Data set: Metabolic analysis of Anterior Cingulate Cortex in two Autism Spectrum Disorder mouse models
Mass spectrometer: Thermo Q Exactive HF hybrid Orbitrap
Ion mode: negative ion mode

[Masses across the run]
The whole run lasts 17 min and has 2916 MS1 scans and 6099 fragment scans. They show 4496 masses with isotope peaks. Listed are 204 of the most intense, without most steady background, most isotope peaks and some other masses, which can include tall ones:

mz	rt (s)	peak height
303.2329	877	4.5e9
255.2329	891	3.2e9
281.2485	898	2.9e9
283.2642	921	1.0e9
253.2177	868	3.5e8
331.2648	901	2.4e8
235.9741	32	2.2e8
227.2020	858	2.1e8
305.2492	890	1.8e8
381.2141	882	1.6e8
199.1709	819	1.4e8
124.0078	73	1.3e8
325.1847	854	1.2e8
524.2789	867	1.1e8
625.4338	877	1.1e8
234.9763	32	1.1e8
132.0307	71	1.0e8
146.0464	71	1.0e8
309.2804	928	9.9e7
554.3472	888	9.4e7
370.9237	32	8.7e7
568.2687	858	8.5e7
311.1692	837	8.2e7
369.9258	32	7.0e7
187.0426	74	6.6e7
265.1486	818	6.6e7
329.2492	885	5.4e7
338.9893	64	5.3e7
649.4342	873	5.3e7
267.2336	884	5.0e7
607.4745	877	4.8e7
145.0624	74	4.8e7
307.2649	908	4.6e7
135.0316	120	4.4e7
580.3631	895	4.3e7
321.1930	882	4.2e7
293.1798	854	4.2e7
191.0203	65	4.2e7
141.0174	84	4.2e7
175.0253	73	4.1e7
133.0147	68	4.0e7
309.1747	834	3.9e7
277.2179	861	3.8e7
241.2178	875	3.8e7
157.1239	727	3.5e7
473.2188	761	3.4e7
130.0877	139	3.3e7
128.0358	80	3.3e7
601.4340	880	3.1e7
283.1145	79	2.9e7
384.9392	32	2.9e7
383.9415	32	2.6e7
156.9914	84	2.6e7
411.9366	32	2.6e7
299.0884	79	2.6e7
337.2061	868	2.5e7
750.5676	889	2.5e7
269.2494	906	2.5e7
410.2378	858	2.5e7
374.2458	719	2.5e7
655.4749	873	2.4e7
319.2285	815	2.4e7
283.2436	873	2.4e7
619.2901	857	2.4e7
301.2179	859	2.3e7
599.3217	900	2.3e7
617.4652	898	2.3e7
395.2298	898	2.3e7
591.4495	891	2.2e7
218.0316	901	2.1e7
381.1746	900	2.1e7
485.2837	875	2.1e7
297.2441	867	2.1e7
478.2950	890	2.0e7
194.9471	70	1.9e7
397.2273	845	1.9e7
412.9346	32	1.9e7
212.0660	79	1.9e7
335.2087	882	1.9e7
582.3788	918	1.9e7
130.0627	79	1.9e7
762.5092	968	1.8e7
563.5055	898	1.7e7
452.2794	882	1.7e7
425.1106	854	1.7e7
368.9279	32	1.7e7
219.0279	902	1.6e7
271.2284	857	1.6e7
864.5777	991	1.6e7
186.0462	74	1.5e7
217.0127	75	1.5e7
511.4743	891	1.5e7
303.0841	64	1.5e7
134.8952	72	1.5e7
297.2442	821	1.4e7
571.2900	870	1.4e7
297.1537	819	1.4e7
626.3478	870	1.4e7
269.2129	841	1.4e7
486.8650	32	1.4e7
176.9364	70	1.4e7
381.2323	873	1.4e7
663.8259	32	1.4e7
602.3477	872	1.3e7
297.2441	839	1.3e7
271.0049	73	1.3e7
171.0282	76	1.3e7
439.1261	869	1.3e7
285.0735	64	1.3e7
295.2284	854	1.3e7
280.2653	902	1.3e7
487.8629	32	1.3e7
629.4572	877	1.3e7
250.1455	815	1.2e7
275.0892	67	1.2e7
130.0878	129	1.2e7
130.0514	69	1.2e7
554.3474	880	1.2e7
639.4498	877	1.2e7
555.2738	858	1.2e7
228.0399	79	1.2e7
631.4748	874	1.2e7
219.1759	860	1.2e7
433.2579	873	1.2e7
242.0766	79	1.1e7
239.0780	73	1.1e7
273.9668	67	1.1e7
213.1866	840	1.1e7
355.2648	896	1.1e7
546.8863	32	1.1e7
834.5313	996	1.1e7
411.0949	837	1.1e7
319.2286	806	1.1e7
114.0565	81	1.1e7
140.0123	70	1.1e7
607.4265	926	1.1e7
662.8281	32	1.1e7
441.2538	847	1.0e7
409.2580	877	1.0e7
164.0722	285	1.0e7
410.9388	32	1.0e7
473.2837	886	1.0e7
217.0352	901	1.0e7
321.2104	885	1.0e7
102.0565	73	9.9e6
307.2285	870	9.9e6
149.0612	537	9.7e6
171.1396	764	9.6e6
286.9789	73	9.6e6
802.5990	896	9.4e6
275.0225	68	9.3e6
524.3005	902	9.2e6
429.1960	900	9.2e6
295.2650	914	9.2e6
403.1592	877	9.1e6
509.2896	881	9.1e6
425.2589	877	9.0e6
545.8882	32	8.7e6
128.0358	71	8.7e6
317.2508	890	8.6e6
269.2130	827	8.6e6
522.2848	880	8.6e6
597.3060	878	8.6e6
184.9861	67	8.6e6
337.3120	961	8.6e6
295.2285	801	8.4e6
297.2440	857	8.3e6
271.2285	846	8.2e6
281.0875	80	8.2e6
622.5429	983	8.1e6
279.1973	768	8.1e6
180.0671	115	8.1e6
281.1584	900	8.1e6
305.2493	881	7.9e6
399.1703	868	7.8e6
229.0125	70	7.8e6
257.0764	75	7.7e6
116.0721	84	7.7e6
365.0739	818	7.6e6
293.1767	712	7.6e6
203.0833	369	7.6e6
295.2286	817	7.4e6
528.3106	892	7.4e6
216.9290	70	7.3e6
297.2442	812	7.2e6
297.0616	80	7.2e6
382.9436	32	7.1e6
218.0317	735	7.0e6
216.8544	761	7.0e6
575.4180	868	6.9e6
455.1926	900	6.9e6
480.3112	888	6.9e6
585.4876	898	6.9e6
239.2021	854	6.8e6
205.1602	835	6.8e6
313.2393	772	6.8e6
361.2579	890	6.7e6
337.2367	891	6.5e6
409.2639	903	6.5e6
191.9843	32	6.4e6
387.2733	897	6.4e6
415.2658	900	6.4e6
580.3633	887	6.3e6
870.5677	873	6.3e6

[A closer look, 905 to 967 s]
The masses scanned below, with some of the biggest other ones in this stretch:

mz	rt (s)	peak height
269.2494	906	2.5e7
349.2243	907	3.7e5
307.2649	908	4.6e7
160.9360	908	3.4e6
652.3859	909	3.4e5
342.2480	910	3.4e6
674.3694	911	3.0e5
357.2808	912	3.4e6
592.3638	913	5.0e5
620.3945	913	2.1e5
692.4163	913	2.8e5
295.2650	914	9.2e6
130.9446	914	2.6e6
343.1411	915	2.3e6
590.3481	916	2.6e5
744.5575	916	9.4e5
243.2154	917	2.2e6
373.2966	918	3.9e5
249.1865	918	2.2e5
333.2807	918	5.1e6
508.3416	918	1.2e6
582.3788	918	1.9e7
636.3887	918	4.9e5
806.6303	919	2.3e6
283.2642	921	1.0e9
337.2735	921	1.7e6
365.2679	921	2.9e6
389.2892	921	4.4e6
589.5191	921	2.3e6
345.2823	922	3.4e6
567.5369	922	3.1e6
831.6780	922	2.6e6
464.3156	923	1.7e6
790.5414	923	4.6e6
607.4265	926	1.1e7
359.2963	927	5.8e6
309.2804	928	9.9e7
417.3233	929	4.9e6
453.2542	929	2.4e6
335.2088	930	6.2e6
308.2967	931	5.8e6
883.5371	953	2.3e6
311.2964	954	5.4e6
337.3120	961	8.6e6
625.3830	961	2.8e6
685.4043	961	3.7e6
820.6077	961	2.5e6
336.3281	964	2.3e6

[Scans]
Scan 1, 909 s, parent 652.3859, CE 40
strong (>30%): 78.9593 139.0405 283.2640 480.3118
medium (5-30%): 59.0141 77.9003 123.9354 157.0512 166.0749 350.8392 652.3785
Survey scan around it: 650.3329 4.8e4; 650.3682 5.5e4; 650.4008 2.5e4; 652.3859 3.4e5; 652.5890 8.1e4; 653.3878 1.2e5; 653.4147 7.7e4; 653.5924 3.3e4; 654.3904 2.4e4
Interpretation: Tentative composition C31H59NO11P-.

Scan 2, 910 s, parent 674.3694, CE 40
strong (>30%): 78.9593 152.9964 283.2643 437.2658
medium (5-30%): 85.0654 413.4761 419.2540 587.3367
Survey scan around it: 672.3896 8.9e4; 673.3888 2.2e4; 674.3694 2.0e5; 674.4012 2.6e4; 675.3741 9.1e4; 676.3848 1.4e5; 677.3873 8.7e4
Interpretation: Tentatively the lipid PE 26:1;O3 (C31H60NO11P, [M+Na-2H]-). Another ion of the same compound would help confirm this.
Peak formulas, by exact mass: 78.9593 = O3P-; 85.0654 = C5H9O-; 283.2643 = C18H35O2-; 437.2658 = C19H43NaO7P-

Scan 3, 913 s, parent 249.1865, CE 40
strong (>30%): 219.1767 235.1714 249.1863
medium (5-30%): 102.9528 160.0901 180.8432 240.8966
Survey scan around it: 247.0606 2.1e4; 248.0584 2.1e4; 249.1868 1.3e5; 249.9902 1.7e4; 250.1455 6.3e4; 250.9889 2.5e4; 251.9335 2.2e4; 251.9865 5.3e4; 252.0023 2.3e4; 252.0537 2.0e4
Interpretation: C16H25O2-; most likely C16H26O2 as [M-H]-. No structure assigned. Class: Benzene and substituted derivatives.
Peak formulas, by exact mass: 160.0901 = C11H12O-•; 219.1767 = C15H23O- (CH2O lost); 235.1714 = C15H23O2- (CH2 lost); 249.1863 = C16H25O2- (precursor)
Ranked candidates for C16H26O2 [M-H]-: 2,6-ditert-butyl-4-(methoxymethyl)phenol, COCc1cc(C(C)(C)C)c(O)c(C(C)(C)C)c1 0.27; 4-(methoxymethyl)-2,6-bis(2-methylpropyl)phenol, COCc1cc(CC(C)C)c(O)c(CC(C)C)c1 0.06; Cc1cc(C(C)(C)CC(C)(C)C)cc(CO)c1O 0.06; 2,6-di(butan-2-yl)-4-(methoxymethyl)phenol, CCC(C)c1cc(COC)cc(C(C)CC)c1O 0.04; other 0.57

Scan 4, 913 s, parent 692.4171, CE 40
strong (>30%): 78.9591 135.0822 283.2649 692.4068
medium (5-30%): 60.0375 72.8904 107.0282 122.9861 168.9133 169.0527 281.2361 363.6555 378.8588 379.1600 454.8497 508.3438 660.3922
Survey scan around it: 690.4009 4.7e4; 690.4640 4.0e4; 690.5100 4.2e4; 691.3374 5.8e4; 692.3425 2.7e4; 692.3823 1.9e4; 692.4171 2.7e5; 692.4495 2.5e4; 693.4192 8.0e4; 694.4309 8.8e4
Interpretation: Losses from the precursor: CH4O to 660.3922.

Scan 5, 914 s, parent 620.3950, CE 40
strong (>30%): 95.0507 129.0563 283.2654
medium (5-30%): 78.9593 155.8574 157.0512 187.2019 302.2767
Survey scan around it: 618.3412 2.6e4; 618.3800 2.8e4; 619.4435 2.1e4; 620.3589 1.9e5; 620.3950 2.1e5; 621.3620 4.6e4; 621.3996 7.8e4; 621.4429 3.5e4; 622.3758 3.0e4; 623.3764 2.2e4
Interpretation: Probably PC 23:1;O, C31H60NO9P, as [M-H]-.
Peak formulas, by exact mass: 78.9593 = O3P-; 95.0507 = C6H7O-; 129.0563 = C6H9O3-; 157.0512 = C7H9O4-; 283.2654 = C18H35O2-

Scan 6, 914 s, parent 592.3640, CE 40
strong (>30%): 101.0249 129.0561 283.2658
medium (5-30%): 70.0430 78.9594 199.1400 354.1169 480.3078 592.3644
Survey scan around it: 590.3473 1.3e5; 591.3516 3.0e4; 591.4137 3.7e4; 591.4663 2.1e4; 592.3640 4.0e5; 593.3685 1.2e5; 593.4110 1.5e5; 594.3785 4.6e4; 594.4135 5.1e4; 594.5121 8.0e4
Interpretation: Tentatively the lipid PE 24:1;O (C29H56NO9P, [M-H]-).
Peak formulas, by exact mass: 78.9594 = O3P-; 101.0249 = C4H5O3-; 129.0561 = C6H9O3-; 283.2658 = C18H35O2-; 592.3644 = C29H55NO9P- (precursor)

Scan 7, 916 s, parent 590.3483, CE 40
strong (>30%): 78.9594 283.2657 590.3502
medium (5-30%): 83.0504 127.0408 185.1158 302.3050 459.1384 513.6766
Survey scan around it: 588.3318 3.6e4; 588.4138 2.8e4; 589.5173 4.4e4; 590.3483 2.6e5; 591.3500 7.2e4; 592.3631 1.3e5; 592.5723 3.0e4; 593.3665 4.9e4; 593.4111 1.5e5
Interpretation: Unknown.

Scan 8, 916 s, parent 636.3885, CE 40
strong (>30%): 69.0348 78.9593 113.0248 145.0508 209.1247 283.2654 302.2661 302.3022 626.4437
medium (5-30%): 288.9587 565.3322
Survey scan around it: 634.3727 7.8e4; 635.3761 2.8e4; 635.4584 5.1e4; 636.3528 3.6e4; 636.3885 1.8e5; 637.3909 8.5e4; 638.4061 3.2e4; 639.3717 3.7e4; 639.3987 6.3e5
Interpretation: Composition C31H59NO10P-; not identified further. A better scan would help confirm this.
Peak formulas, by exact mass: 69.0348 = C4H5O-; 78.9593 = O3P-; 113.0248 = C5H5O3-; 145.0508 = C6H9O4-; 283.2654 = C18H35O2-; 565.3322 = C31H50O7P-

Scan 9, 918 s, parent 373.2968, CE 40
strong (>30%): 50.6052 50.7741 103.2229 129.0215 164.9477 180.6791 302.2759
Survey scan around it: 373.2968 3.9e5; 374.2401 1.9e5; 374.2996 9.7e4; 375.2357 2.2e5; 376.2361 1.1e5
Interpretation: Tentative composition C21H41O5-. Some main peaks are unassigned, so the spectrum may be mixed.

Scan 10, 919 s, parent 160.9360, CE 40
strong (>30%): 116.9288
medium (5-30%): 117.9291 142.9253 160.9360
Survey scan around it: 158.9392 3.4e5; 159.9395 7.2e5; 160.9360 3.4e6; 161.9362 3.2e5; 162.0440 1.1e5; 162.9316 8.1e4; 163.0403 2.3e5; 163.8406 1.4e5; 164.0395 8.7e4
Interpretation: Likely inorganic or metal-containing ion.

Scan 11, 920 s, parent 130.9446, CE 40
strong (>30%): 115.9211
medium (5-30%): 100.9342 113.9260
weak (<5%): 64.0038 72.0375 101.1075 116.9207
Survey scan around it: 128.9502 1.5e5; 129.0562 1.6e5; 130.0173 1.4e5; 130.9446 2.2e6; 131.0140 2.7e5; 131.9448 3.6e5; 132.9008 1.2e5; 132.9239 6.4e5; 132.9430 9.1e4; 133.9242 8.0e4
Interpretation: Likely inorganic or metal-containing ion.

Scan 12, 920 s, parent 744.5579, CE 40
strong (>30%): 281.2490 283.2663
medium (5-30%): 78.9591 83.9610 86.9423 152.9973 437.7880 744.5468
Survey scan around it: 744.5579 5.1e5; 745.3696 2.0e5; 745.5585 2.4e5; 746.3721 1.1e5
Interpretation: C41H79NO8P-; most likely C41H80NO8P as [M-H]-. No structure assigned. Class: Glycerophospholipids.
Peak formulas, by exact mass: 78.9591 = O3P-; 152.9973 = C3H6O5P-; 281.2490 = C18H33O2-

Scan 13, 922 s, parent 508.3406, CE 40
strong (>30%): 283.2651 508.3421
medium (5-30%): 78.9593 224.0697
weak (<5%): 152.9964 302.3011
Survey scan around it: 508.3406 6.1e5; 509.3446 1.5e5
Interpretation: C25H51NO7P-; most likely C25H52NO7P as [M-H]-. No structure assigned. Class: Glycerophospholipids.
Peak formulas, by exact mass: 78.9593 = O3P-; 224.0697 = C7H15NO5P-; 283.2651 = C18H35O2-; 508.3421 = C25H51NO7P- (precursor)
Ranked candidates for C25H52NO7P [M-H]-: CCCCCCCCCCCCCCCCCC(=O)OCC(O)COP(=O)(O)OCCN(C)C 0.47; other 0.53

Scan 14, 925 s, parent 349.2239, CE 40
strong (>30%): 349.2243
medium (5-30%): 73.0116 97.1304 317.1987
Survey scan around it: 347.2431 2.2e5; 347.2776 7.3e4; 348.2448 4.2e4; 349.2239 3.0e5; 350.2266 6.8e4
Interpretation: Tentative composition C17H33O7-. A better scan would help confirm this.

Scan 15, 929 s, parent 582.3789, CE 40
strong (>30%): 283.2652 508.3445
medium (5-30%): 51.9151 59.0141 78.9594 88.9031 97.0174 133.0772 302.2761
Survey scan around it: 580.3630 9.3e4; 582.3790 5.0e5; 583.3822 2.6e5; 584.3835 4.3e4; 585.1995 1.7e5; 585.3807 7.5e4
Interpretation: Tentatively the lipid LPC 18:0 (C26H54NO7P, [M+CH3COO]-).
Peak formulas, by exact mass: 59.0141 = C2H3O2-; 78.9594 = O3P-; 283.2652 = C18H35O2-

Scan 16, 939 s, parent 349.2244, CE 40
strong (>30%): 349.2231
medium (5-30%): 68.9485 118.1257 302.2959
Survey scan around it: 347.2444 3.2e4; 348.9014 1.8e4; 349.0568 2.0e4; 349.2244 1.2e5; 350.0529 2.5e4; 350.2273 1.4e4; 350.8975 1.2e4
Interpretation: Tentative composition C17H33O7-. A better scan would help confirm this.

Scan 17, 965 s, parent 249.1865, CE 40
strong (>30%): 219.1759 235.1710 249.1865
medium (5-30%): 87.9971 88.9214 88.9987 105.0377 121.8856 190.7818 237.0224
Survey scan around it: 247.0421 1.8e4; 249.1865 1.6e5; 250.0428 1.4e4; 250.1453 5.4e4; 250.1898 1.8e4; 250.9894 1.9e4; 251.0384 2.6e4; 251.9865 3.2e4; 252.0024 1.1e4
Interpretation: Tentative composition C16H25O2-.

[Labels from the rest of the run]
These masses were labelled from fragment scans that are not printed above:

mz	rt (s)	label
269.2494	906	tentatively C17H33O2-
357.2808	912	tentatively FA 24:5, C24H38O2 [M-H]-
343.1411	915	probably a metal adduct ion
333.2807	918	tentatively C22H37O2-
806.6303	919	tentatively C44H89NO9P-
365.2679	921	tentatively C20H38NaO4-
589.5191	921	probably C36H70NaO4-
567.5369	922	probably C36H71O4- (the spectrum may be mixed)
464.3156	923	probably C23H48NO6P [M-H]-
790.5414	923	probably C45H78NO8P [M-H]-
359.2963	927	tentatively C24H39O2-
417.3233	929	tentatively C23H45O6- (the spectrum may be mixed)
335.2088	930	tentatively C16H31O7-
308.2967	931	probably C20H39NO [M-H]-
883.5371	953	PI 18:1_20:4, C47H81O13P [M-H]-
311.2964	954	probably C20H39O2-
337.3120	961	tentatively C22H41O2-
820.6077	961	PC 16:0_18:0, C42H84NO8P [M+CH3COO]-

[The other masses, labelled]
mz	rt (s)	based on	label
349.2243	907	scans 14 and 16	tentatively C17H33O7-
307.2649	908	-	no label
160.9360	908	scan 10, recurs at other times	probably an inorganic or metal-containing ion (perhaps background, or a peak's tail)
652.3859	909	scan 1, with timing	probably [M-H]- of the molecule that gives 674.3694 (tentatively PE 26:1;O3)
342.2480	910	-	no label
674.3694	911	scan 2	tentatively PE 26:1;O3, C31H60NO11P [M+Na-2H]-
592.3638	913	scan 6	tentatively PE 24:1;O, C29H56NO9P [M-H]-
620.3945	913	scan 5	likely PC 23:1;O, C31H60NO9P [M-H]-
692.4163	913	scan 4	no label
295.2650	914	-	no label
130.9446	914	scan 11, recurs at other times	probably an inorganic or metal-containing ion (perhaps background, or a peak's tail)
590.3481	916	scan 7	no label
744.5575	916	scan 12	probably C41H80NO8P [M-H]-
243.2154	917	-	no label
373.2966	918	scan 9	tentatively C21H41O5- (the spectrum may be mixed)
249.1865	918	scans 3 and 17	probably C16H26O2 [M-H]-
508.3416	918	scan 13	probably C25H52NO7P [M-H]-
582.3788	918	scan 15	tentatively LPC 18:0, C26H54NO7P [M+CH3COO]-
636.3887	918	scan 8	probably C31H59NO10P-
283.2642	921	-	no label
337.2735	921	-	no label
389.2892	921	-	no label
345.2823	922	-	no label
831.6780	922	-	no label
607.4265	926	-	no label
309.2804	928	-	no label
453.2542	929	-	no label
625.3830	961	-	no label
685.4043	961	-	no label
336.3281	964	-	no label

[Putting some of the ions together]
- At 911 s, 2 masses probably come from one molecule, tentatively PE 26:1;O3 (C31H60NO11P): 674.3694 [M+Na-2H]- and 652.3859 [M-H]-.